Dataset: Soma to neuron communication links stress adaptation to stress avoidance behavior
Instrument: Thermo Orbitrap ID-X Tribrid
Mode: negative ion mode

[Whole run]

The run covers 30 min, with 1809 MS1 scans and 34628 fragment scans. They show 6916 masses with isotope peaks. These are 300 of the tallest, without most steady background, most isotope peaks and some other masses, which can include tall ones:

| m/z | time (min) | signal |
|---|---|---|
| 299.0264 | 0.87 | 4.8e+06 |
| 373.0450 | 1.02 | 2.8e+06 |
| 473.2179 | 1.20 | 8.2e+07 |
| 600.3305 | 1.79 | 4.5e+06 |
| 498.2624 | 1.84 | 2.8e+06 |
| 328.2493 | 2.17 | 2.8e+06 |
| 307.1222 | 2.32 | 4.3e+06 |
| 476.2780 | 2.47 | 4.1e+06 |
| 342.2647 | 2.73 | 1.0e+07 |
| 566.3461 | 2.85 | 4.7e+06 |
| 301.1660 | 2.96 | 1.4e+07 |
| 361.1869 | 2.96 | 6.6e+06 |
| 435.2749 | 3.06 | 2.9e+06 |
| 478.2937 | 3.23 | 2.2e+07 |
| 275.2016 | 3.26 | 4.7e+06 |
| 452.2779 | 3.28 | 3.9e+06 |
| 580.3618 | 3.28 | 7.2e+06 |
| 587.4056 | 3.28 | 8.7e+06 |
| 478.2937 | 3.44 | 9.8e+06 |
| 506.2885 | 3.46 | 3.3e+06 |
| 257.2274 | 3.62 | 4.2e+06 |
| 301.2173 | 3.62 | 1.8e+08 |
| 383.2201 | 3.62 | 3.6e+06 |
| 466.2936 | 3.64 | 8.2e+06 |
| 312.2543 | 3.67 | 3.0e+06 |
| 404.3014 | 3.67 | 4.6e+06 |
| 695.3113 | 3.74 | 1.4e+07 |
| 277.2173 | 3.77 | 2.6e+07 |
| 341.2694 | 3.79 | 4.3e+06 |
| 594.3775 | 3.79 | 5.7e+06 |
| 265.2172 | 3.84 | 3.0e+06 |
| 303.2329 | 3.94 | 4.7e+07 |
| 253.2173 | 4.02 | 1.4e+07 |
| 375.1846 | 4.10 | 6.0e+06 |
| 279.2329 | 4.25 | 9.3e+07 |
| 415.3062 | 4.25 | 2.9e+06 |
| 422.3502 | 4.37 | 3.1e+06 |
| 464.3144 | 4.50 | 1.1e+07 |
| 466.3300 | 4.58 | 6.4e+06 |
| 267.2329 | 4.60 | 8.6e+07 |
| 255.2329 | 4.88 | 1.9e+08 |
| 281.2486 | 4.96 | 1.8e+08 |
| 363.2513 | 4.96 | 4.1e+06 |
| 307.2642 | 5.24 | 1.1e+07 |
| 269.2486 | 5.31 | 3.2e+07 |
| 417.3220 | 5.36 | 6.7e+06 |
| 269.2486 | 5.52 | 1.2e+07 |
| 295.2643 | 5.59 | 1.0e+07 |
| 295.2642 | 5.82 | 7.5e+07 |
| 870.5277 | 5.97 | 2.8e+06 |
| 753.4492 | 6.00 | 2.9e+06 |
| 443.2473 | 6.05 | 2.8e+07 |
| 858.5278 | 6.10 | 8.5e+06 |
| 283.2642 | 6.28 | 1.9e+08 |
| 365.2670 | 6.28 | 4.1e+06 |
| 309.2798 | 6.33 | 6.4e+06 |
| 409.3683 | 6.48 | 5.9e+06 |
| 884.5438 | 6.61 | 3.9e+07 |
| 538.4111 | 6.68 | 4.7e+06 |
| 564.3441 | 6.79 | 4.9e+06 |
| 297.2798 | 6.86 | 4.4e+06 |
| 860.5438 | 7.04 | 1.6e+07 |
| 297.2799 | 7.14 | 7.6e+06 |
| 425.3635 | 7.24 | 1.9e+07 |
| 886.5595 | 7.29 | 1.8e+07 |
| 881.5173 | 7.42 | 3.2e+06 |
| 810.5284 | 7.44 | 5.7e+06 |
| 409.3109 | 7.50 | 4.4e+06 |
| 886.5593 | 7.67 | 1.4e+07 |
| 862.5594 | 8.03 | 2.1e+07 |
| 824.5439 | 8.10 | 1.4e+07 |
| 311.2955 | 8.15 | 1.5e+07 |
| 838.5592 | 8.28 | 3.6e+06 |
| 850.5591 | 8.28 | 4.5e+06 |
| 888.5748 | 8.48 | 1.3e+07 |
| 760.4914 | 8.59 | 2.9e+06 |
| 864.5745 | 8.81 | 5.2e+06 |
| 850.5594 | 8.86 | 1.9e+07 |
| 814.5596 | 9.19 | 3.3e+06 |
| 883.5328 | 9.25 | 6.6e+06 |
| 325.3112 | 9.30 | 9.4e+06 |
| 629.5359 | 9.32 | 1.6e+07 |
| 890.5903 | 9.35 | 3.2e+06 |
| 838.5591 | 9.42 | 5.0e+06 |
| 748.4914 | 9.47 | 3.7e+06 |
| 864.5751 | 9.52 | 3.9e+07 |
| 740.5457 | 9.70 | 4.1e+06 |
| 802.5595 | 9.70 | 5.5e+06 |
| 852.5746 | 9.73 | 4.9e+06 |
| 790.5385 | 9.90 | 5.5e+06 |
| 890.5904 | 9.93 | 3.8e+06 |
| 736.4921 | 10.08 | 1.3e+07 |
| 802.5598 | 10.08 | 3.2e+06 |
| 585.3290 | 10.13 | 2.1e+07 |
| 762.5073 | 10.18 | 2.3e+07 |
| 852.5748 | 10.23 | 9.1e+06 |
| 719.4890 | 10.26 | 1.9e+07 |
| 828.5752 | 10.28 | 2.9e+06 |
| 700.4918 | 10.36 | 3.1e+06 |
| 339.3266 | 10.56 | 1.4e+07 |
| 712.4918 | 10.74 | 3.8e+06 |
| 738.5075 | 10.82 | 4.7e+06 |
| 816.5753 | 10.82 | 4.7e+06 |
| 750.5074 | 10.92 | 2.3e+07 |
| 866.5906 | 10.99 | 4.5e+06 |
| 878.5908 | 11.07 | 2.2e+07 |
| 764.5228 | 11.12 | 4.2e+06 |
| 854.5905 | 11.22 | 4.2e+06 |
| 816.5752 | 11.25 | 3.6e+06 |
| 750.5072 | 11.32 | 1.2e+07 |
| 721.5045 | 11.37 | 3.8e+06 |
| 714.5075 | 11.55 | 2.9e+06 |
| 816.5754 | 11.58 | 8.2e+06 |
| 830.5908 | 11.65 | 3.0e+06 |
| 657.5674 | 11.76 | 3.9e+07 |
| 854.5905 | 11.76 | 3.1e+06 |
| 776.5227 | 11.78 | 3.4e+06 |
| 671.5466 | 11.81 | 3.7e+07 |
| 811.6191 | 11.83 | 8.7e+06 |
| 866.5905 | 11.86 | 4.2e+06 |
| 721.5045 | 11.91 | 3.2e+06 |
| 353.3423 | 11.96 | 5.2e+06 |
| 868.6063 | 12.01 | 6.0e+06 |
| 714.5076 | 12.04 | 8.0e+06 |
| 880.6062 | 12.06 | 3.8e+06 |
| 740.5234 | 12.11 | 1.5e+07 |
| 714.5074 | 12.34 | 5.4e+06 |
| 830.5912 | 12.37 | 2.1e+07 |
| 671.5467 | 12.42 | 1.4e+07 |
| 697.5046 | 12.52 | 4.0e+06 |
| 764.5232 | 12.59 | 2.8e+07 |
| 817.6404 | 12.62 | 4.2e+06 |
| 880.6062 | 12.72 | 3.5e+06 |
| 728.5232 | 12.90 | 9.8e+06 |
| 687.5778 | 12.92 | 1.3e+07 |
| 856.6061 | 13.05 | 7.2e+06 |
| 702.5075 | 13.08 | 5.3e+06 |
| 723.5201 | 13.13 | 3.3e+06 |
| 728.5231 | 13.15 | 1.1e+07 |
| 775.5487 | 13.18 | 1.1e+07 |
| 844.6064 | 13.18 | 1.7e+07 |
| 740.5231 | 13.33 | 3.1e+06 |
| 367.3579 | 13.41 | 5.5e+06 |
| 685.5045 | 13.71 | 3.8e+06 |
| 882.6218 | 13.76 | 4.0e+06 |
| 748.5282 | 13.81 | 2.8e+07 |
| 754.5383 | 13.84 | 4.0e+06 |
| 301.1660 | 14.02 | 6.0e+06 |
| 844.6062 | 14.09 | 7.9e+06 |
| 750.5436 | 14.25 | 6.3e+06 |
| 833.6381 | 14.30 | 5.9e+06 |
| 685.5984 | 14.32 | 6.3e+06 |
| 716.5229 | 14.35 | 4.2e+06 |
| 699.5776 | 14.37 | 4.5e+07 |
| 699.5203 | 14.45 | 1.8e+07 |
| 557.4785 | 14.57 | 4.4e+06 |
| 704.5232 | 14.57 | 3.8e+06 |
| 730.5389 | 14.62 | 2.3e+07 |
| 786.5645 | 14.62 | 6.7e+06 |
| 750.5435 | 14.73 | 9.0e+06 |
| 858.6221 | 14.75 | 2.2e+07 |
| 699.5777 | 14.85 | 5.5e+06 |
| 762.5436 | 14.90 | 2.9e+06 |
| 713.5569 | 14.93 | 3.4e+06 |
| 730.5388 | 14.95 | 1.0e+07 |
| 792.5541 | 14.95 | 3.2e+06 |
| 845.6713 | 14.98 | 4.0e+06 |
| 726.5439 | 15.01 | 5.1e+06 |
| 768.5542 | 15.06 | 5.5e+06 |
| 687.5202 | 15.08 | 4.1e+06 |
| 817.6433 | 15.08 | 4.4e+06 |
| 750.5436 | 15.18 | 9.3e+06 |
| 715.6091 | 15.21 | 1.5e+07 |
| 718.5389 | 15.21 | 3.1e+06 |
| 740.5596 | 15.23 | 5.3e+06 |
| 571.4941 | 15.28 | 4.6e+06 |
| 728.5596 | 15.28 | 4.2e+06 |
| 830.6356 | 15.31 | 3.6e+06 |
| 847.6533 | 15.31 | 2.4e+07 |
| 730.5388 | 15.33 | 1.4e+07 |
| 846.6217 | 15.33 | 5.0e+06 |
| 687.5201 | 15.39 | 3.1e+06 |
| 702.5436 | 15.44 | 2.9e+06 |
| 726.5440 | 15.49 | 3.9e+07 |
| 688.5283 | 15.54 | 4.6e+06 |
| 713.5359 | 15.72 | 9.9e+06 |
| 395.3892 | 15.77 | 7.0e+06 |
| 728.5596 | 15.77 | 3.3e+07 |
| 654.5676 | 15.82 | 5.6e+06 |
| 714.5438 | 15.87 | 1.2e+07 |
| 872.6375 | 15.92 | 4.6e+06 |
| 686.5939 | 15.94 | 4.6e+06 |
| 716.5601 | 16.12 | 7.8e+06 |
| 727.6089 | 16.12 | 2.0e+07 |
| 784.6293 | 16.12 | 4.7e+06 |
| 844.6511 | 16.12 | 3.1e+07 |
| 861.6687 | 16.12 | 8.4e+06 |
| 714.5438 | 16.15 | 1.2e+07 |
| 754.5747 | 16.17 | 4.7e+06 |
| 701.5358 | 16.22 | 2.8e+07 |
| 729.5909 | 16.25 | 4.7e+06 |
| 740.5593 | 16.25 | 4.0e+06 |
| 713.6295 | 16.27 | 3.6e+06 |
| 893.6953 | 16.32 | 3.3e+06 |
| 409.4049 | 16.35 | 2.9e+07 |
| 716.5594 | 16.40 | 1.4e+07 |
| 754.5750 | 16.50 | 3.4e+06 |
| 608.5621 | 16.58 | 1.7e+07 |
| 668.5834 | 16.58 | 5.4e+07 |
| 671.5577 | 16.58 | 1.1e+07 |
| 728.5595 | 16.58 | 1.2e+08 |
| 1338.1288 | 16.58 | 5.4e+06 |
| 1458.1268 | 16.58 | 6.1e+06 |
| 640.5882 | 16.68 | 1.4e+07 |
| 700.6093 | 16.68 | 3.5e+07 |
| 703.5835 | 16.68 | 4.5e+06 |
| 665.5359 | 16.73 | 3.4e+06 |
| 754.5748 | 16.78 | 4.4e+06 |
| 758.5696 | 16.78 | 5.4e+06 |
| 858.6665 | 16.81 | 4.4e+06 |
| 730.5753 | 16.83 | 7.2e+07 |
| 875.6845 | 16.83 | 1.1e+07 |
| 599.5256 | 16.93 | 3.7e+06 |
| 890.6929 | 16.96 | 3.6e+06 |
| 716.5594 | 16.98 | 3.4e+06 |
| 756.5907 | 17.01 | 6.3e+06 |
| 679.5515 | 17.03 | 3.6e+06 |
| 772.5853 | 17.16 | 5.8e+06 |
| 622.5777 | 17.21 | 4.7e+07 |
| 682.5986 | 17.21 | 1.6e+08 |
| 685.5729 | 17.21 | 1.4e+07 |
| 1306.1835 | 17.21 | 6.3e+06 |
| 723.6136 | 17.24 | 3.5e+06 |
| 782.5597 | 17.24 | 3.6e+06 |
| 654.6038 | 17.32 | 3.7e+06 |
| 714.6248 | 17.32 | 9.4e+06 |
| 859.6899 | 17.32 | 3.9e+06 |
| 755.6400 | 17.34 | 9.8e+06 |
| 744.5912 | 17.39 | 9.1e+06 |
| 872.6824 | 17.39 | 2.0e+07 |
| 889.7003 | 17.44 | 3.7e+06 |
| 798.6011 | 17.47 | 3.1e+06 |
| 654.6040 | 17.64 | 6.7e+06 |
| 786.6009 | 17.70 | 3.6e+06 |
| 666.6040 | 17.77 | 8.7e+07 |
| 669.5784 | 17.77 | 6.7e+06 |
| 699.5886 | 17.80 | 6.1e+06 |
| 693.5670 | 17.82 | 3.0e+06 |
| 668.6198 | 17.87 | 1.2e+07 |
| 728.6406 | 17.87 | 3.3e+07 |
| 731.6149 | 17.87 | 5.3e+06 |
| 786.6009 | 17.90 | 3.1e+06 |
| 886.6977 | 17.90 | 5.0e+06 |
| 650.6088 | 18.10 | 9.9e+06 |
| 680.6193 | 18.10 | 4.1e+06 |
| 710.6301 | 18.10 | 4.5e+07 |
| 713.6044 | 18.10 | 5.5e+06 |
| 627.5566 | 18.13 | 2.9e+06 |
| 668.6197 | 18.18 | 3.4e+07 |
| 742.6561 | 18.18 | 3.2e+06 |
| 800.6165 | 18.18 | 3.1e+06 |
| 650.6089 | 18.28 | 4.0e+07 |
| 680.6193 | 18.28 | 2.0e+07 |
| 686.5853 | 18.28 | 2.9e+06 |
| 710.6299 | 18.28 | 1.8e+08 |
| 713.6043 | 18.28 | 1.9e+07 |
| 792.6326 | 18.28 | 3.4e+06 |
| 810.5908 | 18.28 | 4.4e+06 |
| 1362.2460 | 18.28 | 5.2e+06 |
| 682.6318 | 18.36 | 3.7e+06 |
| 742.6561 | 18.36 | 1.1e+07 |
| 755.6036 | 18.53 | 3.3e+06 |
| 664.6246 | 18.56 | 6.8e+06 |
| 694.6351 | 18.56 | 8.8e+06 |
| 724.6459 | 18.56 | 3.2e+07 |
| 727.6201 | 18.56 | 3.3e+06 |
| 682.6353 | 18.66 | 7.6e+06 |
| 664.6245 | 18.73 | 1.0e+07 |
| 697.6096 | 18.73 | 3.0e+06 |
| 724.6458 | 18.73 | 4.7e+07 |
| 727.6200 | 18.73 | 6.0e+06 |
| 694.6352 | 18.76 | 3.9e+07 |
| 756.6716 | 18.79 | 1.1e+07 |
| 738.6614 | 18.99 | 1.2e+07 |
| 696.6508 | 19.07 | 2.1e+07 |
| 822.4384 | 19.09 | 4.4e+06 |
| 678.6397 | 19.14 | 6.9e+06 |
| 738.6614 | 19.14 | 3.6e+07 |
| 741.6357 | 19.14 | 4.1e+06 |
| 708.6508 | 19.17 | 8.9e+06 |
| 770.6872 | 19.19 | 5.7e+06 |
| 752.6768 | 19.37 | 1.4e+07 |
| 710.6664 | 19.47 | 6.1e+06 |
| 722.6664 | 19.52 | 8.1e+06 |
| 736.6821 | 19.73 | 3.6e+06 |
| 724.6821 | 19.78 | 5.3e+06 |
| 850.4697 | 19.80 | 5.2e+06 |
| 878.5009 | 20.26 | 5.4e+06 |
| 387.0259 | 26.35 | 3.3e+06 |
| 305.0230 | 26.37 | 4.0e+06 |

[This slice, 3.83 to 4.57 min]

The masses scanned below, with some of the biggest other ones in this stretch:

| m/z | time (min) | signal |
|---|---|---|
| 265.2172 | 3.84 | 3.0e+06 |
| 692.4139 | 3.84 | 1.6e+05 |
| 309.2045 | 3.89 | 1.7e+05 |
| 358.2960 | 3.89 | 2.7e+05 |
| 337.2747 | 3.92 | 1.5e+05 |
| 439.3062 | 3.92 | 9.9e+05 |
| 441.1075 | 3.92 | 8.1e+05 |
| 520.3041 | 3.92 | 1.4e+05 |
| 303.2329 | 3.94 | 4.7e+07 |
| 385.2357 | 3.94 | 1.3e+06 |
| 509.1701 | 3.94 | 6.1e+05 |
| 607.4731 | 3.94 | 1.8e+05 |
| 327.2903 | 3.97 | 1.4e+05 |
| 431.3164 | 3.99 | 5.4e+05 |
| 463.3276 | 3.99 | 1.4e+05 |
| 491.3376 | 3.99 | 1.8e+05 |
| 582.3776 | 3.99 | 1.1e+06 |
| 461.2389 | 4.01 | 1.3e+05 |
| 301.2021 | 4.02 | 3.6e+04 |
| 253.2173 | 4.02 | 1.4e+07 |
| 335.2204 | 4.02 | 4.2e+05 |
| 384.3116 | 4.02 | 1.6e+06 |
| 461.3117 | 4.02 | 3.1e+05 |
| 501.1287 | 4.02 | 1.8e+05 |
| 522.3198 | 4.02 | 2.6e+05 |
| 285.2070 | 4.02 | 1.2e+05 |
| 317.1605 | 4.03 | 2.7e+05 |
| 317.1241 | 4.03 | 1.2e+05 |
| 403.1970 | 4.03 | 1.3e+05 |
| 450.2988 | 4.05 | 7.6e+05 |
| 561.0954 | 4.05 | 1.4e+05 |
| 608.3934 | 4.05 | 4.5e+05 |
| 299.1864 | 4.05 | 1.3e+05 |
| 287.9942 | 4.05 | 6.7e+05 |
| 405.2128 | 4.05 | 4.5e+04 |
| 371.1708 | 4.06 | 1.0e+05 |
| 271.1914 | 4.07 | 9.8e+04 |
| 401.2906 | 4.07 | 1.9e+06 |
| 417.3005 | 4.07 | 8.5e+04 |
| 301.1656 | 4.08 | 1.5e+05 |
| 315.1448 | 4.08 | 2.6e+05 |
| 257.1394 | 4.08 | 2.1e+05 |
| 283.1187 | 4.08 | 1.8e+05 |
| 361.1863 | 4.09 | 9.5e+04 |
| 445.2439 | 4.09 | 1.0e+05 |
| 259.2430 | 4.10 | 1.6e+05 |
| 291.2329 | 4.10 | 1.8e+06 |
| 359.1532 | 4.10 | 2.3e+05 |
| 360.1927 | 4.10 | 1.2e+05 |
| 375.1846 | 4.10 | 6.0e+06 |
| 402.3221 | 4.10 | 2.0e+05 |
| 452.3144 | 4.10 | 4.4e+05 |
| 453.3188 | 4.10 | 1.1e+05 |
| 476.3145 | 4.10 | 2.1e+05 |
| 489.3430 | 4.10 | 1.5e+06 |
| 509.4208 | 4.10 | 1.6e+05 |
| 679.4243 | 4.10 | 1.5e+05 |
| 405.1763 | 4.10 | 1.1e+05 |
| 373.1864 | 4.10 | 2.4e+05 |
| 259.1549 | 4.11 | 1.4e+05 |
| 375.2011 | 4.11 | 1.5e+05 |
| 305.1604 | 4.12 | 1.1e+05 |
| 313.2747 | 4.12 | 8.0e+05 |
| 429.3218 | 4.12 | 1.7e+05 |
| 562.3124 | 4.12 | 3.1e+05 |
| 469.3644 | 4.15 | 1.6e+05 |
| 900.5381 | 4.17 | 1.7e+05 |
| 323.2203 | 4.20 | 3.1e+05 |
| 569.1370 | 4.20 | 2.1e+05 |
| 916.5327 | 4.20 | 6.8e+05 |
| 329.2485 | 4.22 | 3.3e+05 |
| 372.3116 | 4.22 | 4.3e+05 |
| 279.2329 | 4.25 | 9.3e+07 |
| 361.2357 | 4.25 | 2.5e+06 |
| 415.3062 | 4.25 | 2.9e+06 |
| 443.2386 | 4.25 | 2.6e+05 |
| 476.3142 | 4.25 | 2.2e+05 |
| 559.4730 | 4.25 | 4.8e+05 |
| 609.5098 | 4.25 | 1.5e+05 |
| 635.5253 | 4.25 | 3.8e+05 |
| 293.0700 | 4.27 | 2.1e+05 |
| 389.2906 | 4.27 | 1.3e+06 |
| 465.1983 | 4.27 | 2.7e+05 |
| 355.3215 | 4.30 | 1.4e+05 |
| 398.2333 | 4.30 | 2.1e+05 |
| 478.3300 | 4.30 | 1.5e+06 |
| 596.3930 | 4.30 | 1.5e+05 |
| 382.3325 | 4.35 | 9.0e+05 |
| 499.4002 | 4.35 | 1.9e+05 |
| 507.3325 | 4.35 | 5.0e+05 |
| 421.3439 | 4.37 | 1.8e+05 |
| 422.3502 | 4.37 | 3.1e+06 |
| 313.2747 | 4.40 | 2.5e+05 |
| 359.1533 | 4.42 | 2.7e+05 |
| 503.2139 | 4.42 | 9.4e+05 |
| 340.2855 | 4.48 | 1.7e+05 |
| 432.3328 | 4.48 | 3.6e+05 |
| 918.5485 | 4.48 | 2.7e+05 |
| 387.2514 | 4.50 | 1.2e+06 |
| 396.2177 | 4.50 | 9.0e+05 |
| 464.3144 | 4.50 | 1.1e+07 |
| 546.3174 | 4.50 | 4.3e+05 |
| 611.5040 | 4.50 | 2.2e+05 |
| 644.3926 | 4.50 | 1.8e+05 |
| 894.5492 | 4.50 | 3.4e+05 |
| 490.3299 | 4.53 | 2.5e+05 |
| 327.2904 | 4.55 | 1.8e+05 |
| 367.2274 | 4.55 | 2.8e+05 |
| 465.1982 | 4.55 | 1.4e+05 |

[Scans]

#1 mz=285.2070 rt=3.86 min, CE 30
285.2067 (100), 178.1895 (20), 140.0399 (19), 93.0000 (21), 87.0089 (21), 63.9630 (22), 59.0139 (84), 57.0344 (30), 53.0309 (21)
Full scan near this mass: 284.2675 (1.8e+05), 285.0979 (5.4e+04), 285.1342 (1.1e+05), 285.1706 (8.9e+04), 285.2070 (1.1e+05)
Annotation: Tentative composition C16H29O4-. Estimated probability 0.80. The spectrum may be mixed.
Peak formulas, by exact mass:
285.2067 precursor
87.0089 C3H3O3-
59.0139 C2H3O2-
57.0344 C3H5O-

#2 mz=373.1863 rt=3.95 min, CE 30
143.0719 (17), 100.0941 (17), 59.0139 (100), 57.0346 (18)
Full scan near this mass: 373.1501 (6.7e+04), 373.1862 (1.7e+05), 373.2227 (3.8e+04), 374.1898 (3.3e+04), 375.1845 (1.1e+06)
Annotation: The ion is C18H29O8-. Estimated probability 0.94.
Peak formulas, by exact mass:
143.0719 C7H11O3-
59.0139 C2H3O2-
57.0346 C3H5O-

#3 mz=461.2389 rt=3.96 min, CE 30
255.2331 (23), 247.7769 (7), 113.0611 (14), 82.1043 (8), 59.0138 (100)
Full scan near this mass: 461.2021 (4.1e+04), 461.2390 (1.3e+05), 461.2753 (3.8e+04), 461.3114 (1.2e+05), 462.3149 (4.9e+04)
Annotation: The ion is C22H37O10-. A better scan would help confirm this. Estimated probability 0.94. The spectrum may be mixed.
Peak formulas, by exact mass:
255.2331 C16H31O2-
113.0611 C6H9O2-
59.0138 C2H3O2-

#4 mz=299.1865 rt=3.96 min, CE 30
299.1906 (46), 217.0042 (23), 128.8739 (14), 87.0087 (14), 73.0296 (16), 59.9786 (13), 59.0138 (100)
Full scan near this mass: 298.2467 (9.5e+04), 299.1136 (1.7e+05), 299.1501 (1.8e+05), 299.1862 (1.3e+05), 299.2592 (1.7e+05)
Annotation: The ion is C16H27O5-. A better scan would help confirm this. Estimated probability 0.90. The spectrum may be mixed.
Peak formulas, by exact mass:
87.0087 C3H3O3-
73.0296 C3H5O2-
59.0138 C2H3O2-

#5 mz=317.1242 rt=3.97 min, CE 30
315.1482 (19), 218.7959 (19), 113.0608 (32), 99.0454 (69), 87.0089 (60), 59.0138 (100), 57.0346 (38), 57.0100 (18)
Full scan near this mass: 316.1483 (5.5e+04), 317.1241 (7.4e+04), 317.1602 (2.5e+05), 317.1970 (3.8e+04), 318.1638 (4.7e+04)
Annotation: Tentative composition C14H21O8-. Estimated probability 0.57. The spectrum may be mixed.
Peak formulas, by exact mass:
113.0608 C6H9O2-
99.0454 C5H7O2-
87.0089 C3H3O3-
59.0138 C2H3O2-
57.0346 C3H5O-

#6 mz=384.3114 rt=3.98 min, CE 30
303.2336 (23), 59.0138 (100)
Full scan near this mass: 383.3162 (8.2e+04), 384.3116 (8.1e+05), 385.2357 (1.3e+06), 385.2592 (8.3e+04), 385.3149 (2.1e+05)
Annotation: Tentative composition C22H42NO4-. Estimated probability 0.90.
Peak formulas, by exact mass:
303.2336 C20H31O2-
59.0138 C2H3O2-

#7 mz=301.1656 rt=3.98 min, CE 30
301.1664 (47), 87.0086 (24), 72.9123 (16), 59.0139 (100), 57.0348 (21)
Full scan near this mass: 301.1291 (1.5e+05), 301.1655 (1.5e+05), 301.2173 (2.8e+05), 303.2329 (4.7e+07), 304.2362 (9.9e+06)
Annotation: The ion is C15H25O6-. Estimated probability 0.99.
Peak formulas, by exact mass:
301.1664 precursor
87.0086 C3H3O3-
59.0139 C2H3O2-
57.0348 C3H5O-

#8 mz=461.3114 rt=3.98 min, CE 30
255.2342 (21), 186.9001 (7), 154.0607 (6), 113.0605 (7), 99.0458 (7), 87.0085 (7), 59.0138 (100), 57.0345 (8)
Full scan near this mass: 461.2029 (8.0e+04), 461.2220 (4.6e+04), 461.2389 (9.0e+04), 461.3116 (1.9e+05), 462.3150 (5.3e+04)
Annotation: Tentative composition C24H45O8-. A better scan would help confirm this. Estimated probability 0.85. The spectrum may be mixed.
Peak formulas, by exact mass:
113.0605 C6H9O2-
99.0458 C5H7O2-
87.0085 C3H3O3-
59.0138 C2H3O2-
57.0345 C3H5O-

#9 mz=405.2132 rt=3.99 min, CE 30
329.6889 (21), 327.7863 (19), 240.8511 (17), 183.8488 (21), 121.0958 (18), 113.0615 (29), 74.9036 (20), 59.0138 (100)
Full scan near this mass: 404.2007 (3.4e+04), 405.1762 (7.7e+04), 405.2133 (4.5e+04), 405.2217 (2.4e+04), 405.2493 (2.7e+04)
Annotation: Tentative composition C19H33O9-. A better scan would help confirm this. Estimated probability 0.71. The spectrum may be mixed.
Peak formulas, by exact mass:
113.0615 C6H9O2-
59.0138 C2H3O2-

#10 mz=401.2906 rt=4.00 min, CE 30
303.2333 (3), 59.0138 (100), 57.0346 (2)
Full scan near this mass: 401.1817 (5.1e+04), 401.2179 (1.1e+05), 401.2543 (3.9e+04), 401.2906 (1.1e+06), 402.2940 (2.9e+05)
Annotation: The ion is C22H41O6-. Estimated probability 0.95.
Peak formulas, by exact mass:
59.0138 C2H3O2-

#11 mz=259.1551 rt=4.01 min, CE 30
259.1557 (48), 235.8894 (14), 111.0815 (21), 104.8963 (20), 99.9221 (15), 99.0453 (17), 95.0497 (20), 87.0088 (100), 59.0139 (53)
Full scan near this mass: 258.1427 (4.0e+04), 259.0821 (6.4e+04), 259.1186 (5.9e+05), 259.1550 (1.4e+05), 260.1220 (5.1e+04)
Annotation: The ion is C13H23O5-. Estimated probability 1.00.
Peak formulas, by exact mass:
259.1557 precursor
111.0815 C7H11O-
99.0453 C5H7O2-
95.0497 C6H7O-
87.0088 C3H3O3-
59.0139 C2H3O2-

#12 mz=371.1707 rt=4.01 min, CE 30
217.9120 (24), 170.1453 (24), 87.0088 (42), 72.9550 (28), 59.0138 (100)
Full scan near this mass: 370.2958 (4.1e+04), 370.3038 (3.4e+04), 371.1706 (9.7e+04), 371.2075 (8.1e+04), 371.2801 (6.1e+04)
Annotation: The ion is C18H27O8-. Estimated probability 0.91.
Peak formulas, by exact mass:
87.0088 C3H3O3-
59.0138 C2H3O2-

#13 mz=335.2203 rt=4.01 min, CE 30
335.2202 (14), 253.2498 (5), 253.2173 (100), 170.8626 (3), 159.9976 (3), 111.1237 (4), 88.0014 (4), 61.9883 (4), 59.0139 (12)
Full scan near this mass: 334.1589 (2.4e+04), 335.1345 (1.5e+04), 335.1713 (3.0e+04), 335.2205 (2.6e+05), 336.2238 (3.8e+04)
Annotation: The ion is C18H32NaO4-. Another ion of the same compound would help confirm this. Estimated probability 0.93.
Peak formulas, by exact mass:
335.2202 precursor
253.2173 C16H29O2- (loss of C2H3NaO2)
59.0139 C2H3O2-

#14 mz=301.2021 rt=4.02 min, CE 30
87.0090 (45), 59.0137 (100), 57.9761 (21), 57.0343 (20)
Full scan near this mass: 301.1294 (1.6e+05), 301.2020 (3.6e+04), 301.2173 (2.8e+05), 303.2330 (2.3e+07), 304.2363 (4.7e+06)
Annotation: The ion is C16H29O5-. Estimated probability 0.90.
Peak formulas, by exact mass:
87.0090 C3H3O3-
59.0137 C2H3O2-
57.0343 C3H5O-

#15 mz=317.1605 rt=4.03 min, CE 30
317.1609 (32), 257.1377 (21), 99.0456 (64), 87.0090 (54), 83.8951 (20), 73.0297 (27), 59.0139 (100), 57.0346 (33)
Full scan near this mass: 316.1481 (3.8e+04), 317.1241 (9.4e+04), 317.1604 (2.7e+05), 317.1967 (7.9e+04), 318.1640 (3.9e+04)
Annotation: The ion is C15H25O7-. Estimated probability 0.92.
Peak formulas, by exact mass:
317.1609 precursor
99.0456 C5H7O2-
87.0090 C3H3O3-
73.0297 C3H5O2-
59.0139 C2H3O2-
57.0346 C3H5O-

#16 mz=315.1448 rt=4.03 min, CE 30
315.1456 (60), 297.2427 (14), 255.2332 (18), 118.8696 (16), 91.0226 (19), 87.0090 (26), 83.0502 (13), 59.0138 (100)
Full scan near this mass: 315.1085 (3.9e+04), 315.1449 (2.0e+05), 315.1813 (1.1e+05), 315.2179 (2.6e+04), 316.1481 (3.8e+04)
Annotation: The ion is C15H23O7-. Another ion of the same compound would help confirm this. Estimated probability 0.95.
Peak formulas, by exact mass:
315.1456 precursor
87.0090 C3H3O3-
83.0502 C5H7O-
59.0138 C2H3O2-

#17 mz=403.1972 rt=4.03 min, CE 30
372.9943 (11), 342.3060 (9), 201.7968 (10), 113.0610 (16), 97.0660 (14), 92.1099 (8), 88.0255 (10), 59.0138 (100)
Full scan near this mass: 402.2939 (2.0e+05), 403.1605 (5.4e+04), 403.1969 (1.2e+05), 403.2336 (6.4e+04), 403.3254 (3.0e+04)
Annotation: The ion is C19H31O9-. Estimated probability 0.99.
Peak formulas, by exact mass:
113.0610 C6H9O2-
97.0660 C6H9O-
59.0138 C2H3O2-

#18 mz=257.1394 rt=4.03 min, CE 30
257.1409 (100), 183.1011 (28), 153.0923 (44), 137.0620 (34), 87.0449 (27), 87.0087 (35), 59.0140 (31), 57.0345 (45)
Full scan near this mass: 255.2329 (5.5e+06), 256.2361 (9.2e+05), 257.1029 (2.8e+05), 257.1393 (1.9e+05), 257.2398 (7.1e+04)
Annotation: The ion is C13H21O5-. Estimated probability 1.00.
Peak formulas, by exact mass:
257.1409 precursor
153.0923 C9H13O2-
87.0449 C4H7O2-
87.0087 C3H3O3-
59.0140 C2H3O2-
57.0345 C3H5O-

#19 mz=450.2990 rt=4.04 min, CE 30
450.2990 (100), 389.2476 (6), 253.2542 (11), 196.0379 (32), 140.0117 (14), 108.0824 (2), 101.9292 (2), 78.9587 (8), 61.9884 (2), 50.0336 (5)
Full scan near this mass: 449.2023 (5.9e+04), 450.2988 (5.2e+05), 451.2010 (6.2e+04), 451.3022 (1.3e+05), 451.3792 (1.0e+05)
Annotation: The ion is C22H45NO6P-. Estimated probability 1.00. Class: Glycerophospholipids.
Peak formulas, by exact mass:
450.2990 precursor
253.2542 C17H33O-
196.0379 C5H11NO5P-
140.0117 C2H7NO4P-
108.0824 C7H10N-
78.9587 O3P-

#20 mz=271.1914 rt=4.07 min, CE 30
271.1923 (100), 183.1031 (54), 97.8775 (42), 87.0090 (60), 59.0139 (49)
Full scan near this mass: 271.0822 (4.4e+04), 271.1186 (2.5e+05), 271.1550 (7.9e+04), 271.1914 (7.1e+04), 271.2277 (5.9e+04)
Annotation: The ion is C15H27O4-. Estimated probability 0.91.
Peak formulas, by exact mass:
271.1923 precursor
183.1031 C10H15O3- (loss of C5H12O)
87.0090 C3H3O3-
59.0139 C2H3O2-

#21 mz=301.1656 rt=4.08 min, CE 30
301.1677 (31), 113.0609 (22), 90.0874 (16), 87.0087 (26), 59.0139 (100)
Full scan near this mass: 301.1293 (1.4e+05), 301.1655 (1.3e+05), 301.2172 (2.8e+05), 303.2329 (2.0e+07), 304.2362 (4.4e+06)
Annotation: The ion is C15H25O6-. Estimated probability 0.98.
Peak formulas, by exact mass:
301.1677 precursor
113.0609 C6H9O2-
87.0087 C3H3O3-
59.0139 C2H3O2-

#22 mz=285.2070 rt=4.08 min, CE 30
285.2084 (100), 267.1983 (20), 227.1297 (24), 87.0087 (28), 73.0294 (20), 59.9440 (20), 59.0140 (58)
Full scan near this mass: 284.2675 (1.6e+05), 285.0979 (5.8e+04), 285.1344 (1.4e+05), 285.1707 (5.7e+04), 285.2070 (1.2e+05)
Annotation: The ion is C16H29O4-. Estimated probability 0.99.
Peak formulas, by exact mass:
285.2084 precursor
227.1297 C12H19O4- (loss of C4H10)
87.0087 C3H3O3-
73.0294 C3H5O2-
59.0140 C2H3O2-

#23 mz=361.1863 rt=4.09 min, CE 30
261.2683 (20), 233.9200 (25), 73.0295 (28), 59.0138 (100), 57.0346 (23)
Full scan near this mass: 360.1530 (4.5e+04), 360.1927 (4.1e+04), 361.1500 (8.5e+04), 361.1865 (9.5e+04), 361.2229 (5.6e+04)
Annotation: The ion is C17H29O8-. Estimated probability 0.98.
Peak formulas, by exact mass:
73.0295 C3H5O2-
59.0138 C2H3O2-
57.0346 C3H5O-

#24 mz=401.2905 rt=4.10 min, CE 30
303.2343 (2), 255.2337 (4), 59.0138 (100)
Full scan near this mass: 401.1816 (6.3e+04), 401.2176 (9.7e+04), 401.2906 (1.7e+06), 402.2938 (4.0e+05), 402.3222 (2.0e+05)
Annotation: The ion is C22H41O6-. Estimated probability 0.99.
Peak formulas, by exact mass:
255.2337 C16H31O2-
59.0138 C2H3O2-

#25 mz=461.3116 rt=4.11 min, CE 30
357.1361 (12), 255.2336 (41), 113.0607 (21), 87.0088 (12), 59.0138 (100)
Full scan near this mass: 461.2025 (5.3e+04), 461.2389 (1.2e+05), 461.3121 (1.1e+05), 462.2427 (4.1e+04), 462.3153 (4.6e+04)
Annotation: The ion is C24H45O8-. Another ion of the same compound would help confirm this. Estimated probability 0.94.
Peak formulas, by exact mass:
255.2336 C16H31O2-
113.0607 C6H9O2-
87.0088 C3H3O3-
59.0138 C2H3O2-

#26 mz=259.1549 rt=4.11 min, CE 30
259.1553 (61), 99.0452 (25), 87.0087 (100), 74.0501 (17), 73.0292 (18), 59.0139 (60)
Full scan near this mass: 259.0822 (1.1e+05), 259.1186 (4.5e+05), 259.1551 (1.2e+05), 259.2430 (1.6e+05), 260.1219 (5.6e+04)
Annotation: The ion is C13H23O5-. Estimated probability 0.99.
Peak formulas, by exact mass:
259.1553 precursor
99.0452 C5H7O2-
87.0087 C3H3O3-
73.0292 C3H5O2-
59.0139 C2H3O2-

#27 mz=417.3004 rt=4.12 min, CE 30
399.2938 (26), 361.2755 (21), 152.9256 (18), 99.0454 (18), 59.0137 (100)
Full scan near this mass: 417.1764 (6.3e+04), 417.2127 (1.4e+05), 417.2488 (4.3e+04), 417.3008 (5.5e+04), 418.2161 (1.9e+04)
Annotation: Likely formula C26H42O4 ([M-H]-, ion C26H41O4-). Estimated probability 0.74. The spectrum may be mixed.
Candidates for C26H42O4 [M-H]-, with the chance of each:
0.26 Maxacalcitol, C=C1C(=CC=C2CCCC3(C)C2CCC3C(C)OCCC(C)(C)O)CC(O)CC1O
0.74 something else
Peak formulas, by exact mass:
361.2755 C23H37O3- (loss of C3H4O)
99.0454 C5H7O2-
59.0137 C2H3O2-

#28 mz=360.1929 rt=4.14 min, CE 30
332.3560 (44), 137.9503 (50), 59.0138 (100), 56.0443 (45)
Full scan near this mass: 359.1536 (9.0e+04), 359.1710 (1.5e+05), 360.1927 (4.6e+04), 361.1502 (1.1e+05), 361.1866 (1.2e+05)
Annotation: Tentative composition C19H26N3O4-. A better scan would help confirm this. Some main peaks are unassigned, so the spectrum may be mixed. The spectrum may be mixed.

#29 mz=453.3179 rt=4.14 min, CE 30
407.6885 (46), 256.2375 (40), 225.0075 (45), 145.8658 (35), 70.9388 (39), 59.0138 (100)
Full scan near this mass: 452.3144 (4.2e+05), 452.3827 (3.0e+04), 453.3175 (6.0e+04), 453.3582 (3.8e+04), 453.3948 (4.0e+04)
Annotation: Tentative composition C22H47NO6P-. The selected precursor is its M+1 isotope peak. The spectrum may be mixed.

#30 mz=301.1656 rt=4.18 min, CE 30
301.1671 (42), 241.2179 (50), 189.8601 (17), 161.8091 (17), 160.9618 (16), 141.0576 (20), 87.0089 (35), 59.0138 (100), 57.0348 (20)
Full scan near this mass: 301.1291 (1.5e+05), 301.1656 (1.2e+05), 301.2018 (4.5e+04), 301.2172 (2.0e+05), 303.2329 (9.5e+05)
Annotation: Tentative composition C15H25O6-. Estimated probability 0.83. The spectrum may be mixed.
Peak formulas, by exact mass:
301.1671 precursor
87.0089 C3H3O3-
59.0138 C2H3O2-
57.0348 C3H5O-

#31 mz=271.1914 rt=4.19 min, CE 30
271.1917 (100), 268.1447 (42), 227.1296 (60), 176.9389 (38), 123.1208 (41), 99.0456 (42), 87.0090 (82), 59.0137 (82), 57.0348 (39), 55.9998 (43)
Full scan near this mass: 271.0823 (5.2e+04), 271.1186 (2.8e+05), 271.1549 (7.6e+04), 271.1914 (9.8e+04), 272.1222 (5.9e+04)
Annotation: Tentative composition C15H27O4-. Estimated probability 0.79. The spectrum may be mixed.
Peak formulas, by exact mass:
271.1917 precursor
227.1296 C12H19O4- (loss of C3H8)
99.0456 C5H7O2-
87.0090 C3H3O3-
59.0137 C2H3O2-
57.0348 C3H5O-

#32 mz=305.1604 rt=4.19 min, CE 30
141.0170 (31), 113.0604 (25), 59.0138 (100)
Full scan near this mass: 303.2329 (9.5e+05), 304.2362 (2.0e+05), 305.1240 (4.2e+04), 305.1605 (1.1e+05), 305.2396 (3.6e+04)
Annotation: Tentative composition C14H25O7-. A better scan would help confirm this. Estimated probability 0.88. The spectrum may be mixed.
Peak formulas, by exact mass:
113.0604 C6H9O2-
59.0138 C2H3O2-

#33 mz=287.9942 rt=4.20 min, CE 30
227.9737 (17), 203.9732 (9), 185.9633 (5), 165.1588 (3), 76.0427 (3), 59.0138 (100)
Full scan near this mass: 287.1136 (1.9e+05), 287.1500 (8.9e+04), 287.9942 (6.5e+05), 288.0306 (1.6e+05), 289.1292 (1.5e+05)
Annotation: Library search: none. Candidate ion formulas, none certain: C8H8N3O5P2-, score 0.60; C6H11NO8PS-, score 0.23. If right, neutral C8H9N3O5P2, [M-H]-. Assuming C8H8N3O5P2-: peaks explained: 227.9737 C6H4N3O3P2-, 203.9732 C4H4N3O3P2-, 59.0138 C2H3O2-. Precursor loses C2H4O2 to 227.9737.

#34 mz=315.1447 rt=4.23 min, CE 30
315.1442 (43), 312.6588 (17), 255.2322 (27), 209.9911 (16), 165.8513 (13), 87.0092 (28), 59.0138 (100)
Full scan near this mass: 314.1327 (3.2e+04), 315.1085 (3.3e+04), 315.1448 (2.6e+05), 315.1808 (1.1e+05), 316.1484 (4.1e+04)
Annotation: Tentative composition C15H23O7-. A better scan would help confirm this. Estimated probability 0.71.
Peak formulas, by exact mass:
315.1442 precursor
87.0092 C3H3O3-
59.0138 C2H3O2-

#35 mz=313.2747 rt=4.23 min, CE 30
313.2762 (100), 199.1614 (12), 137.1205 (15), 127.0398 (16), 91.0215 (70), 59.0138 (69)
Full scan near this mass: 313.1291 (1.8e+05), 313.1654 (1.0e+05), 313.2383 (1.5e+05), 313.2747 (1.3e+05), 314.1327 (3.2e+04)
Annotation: Tentative composition C19H37O3-. A better scan would help confirm this. The spectrum may be mixed.

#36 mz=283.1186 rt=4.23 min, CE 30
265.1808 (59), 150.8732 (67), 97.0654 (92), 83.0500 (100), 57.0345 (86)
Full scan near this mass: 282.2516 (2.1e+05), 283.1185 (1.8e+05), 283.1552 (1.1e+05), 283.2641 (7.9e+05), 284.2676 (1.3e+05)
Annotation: Tentative composition C14H19O6-. Estimated probability 0.89. The spectrum may be mixed.
Candidates for C14H20O6 [M-H]-, with the chance of each:
0.05 C#CCC(CCCCC1(C)OCCO1)(C(=O)O)C(=O)O
0.05 C=C(C(C)=O)C(C)C1OCC2C(C(=O)O)COC2(C)O1 (in silico)
0.03 C=C(C(C)=O)C(C)C1OC2OCC(C)C2C(C(=O)O)O1 (in silico)
0.87 something else
Peak formulas, by exact mass:
97.0654 C6H9O-
83.0500 C5H7O-
57.0345 C3H5O-

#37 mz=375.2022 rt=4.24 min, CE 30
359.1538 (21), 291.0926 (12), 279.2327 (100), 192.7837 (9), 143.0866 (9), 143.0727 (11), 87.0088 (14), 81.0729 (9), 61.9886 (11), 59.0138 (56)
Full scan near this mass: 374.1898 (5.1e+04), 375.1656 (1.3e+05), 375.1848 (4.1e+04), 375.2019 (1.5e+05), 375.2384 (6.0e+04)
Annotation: Tentative composition C18H31O8-. A better scan would help confirm this. Some main peaks are unassigned, so the spectrum may be mixed. The spectrum may be mixed.

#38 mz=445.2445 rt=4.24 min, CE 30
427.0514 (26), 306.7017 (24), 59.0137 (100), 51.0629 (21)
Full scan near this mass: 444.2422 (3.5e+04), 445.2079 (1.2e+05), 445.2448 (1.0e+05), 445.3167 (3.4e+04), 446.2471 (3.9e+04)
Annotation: Tentative composition C22H37O9-. A better scan would help confirm this. Estimated probability 0.75. The spectrum may be mixed.
Peak formulas, by exact mass:
59.0137 C2H3O2-

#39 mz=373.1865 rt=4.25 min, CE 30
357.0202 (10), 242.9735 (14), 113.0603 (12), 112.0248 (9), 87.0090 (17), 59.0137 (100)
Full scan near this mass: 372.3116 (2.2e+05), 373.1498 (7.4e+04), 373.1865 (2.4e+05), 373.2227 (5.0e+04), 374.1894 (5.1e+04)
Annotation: The ion is C18H29O8-. Estimated probability 0.98.
Peak formulas, by exact mass:
113.0603 C6H9O2-
87.0090 C3H3O3-
59.0137 C2H3O2-

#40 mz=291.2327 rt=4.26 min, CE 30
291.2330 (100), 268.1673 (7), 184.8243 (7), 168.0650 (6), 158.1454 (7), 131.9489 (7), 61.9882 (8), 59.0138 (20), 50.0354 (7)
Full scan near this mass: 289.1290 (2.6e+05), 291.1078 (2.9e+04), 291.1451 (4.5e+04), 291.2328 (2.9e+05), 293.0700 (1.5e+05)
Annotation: The ion is C19H31O2-. A better scan would help confirm this.

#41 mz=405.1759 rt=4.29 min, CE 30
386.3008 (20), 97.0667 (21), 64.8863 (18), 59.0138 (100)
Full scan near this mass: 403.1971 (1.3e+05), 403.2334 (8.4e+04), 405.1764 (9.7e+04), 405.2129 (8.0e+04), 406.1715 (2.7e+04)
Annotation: Tentative composition C18H29O10-. Estimated probability 0.86.
Peak formulas, by exact mass:
97.0667 C6H9O-
59.0138 C2H3O2-

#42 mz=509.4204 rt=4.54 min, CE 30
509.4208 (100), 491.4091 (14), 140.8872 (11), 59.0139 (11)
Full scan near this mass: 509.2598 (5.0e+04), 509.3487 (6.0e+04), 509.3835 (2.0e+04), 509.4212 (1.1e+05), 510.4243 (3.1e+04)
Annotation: Tentative composition C31H57O5-. The spectrum may be mixed.

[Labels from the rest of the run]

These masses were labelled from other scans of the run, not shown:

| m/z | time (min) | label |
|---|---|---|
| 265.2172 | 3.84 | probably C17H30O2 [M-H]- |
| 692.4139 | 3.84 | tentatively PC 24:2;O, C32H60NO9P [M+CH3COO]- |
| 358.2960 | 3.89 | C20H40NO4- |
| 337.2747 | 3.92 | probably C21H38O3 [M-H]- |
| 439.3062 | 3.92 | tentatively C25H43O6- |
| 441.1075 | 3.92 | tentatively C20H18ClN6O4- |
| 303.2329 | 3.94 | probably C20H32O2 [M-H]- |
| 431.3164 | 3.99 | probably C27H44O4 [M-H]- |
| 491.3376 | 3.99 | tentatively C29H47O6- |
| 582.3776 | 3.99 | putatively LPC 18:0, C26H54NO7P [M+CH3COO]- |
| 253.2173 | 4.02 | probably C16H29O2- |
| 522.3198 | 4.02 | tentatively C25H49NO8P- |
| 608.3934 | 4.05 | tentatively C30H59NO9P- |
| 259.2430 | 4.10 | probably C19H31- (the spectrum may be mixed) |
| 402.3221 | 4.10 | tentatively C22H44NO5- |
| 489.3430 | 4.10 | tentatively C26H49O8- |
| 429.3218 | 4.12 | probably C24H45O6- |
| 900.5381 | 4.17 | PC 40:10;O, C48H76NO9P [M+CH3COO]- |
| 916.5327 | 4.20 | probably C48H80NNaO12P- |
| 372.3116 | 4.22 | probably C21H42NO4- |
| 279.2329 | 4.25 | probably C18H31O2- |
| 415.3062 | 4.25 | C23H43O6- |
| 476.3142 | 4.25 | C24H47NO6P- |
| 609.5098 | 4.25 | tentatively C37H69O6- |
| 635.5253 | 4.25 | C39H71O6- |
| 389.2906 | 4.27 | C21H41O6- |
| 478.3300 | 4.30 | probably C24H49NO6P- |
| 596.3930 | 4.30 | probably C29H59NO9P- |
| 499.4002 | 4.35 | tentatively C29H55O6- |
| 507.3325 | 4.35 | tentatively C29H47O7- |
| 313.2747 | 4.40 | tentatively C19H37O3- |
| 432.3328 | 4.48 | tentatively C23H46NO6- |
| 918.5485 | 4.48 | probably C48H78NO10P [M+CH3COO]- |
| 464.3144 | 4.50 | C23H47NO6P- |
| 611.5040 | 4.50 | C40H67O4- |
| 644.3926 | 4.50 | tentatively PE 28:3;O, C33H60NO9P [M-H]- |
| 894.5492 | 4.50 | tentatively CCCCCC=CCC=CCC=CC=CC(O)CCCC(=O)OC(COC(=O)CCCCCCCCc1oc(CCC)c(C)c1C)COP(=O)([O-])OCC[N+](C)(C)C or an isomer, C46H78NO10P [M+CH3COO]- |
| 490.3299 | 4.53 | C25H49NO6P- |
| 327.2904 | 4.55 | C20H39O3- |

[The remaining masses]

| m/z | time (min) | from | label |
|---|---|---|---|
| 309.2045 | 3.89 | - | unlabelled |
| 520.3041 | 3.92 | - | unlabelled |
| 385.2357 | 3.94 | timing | probably [M-H+CH3COONa]- of the molecule that gives 303.2329 (C20H32O2) |
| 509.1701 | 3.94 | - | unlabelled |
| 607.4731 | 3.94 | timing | probably [2M-H]- of the molecule that gives 303.2329 (C20H32O2) |
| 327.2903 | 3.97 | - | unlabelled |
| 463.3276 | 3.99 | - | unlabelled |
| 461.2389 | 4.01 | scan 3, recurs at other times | probably C22H37O10- (the spectrum may be mixed) (perhaps background, or a peak's tail) |
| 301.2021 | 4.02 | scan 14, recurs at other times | C16H29O5- (perhaps background, or a peak's tail) |
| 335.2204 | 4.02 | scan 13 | probably C18H32NaO4- |
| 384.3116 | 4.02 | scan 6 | tentatively C22H42NO4- |
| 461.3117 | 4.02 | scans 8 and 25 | tentatively C24H45O8- (the spectrum may be mixed) |
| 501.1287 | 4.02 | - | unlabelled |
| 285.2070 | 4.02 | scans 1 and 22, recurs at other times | tentatively C16H29O4- (the spectrum may be mixed) (perhaps background, or a peak's tail) |
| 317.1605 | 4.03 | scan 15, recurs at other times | C15H25O7- (perhaps background, or a peak's tail) |
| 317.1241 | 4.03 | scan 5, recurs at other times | tentatively C14H21O8- (the spectrum may be mixed) (perhaps background, or a peak's tail) |
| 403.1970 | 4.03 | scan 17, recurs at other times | C19H31O9- (perhaps background, or a peak's tail) |
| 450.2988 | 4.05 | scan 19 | C22H45NO6P- |
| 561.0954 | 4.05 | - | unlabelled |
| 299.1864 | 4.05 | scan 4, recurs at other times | probably C16H27O5- (the spectrum may be mixed) (perhaps background, or a peak's tail) |
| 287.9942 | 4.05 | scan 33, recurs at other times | unlabelled (perhaps background, or a peak's tail) |
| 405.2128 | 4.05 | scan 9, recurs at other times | tentatively C19H33O9- (the spectrum may be mixed) (perhaps background, or a peak's tail) |
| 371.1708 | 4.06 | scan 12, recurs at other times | C18H27O8- (perhaps background, or a peak's tail) |
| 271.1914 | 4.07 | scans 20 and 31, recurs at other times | C15H27O4- (perhaps background, or a peak's tail) |
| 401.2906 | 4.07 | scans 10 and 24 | C22H41O6- |
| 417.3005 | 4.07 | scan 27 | probably C26H42O4 [M-H]- (the spectrum may be mixed) |
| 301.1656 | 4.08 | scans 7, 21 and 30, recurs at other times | C15H25O6- (perhaps background, or a peak's tail) |
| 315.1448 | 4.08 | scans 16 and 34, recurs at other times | probably C15H23O7- (perhaps background, or a peak's tail) |
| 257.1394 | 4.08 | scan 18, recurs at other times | C13H21O5- (perhaps background, or a peak's tail) |
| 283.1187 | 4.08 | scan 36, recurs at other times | tentatively C14H19O6- (the spectrum may be mixed) (perhaps background, or a peak's tail) |
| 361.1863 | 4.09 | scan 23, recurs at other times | C17H29O8- (perhaps background, or a peak's tail) |
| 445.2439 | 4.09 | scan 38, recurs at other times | tentatively C22H37O9- (the spectrum may be mixed) (perhaps background, or a peak's tail) |
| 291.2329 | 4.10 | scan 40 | probably C19H31O2- |
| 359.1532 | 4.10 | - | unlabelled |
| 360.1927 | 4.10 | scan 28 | tentatively C19H26N3O4- (the spectrum may be mixed) |
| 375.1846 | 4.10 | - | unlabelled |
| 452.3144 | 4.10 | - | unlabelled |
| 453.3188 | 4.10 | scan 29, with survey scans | probably an isotope peak of 452.3144 |
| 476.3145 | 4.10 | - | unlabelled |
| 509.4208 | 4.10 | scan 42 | tentatively C31H57O5- (the spectrum may be mixed) |
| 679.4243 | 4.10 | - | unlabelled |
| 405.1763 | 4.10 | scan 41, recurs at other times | tentatively C18H29O10- (perhaps background, or a peak's tail) |
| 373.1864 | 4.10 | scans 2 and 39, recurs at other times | C18H29O8- (perhaps background, or a peak's tail) |
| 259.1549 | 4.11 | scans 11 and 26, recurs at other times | C13H23O5- (perhaps background, or a peak's tail) |
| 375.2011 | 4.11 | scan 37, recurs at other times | tentatively C18H31O8- (the spectrum may be mixed) (perhaps background, or a peak's tail) |
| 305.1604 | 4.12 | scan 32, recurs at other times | tentatively C14H25O7- (the spectrum may be mixed) (perhaps background, or a peak's tail) |
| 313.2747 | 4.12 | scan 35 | tentatively C19H37O3- (the spectrum may be mixed) |
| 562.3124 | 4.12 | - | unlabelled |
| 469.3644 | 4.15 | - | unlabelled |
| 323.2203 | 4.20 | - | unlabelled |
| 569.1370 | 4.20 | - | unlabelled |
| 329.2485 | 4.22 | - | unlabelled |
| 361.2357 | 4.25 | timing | probably [M-H+CH3COONa]- of the molecule that gives 279.2329 (C18H32O2) |
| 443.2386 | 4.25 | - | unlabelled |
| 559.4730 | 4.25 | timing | probably [2M-H]- of the molecule that gives 279.2329 (C18H32O2) |
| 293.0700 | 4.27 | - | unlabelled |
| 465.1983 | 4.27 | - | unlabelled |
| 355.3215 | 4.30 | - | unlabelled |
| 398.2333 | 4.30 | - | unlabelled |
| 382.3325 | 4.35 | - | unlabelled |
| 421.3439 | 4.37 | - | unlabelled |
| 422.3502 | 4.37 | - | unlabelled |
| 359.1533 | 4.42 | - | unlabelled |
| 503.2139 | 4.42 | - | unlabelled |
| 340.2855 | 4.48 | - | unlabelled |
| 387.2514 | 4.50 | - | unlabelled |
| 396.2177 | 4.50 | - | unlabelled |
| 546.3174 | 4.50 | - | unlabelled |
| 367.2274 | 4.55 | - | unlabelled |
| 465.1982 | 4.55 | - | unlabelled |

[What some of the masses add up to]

- At 3.94 min, 3 masses probably come from one molecule, C20H32O2: 303.2329 [M-H]-, 385.2357 [M-H+CH3COONa]- and 607.4731 [2M-H]-.
- At 4.25 min, 3 masses probably come from one molecule, C18H32O2: 279.2329 [M-H]-, 361.2357 [M-H+CH3COONa]- and 559.4730 [2M-H]-.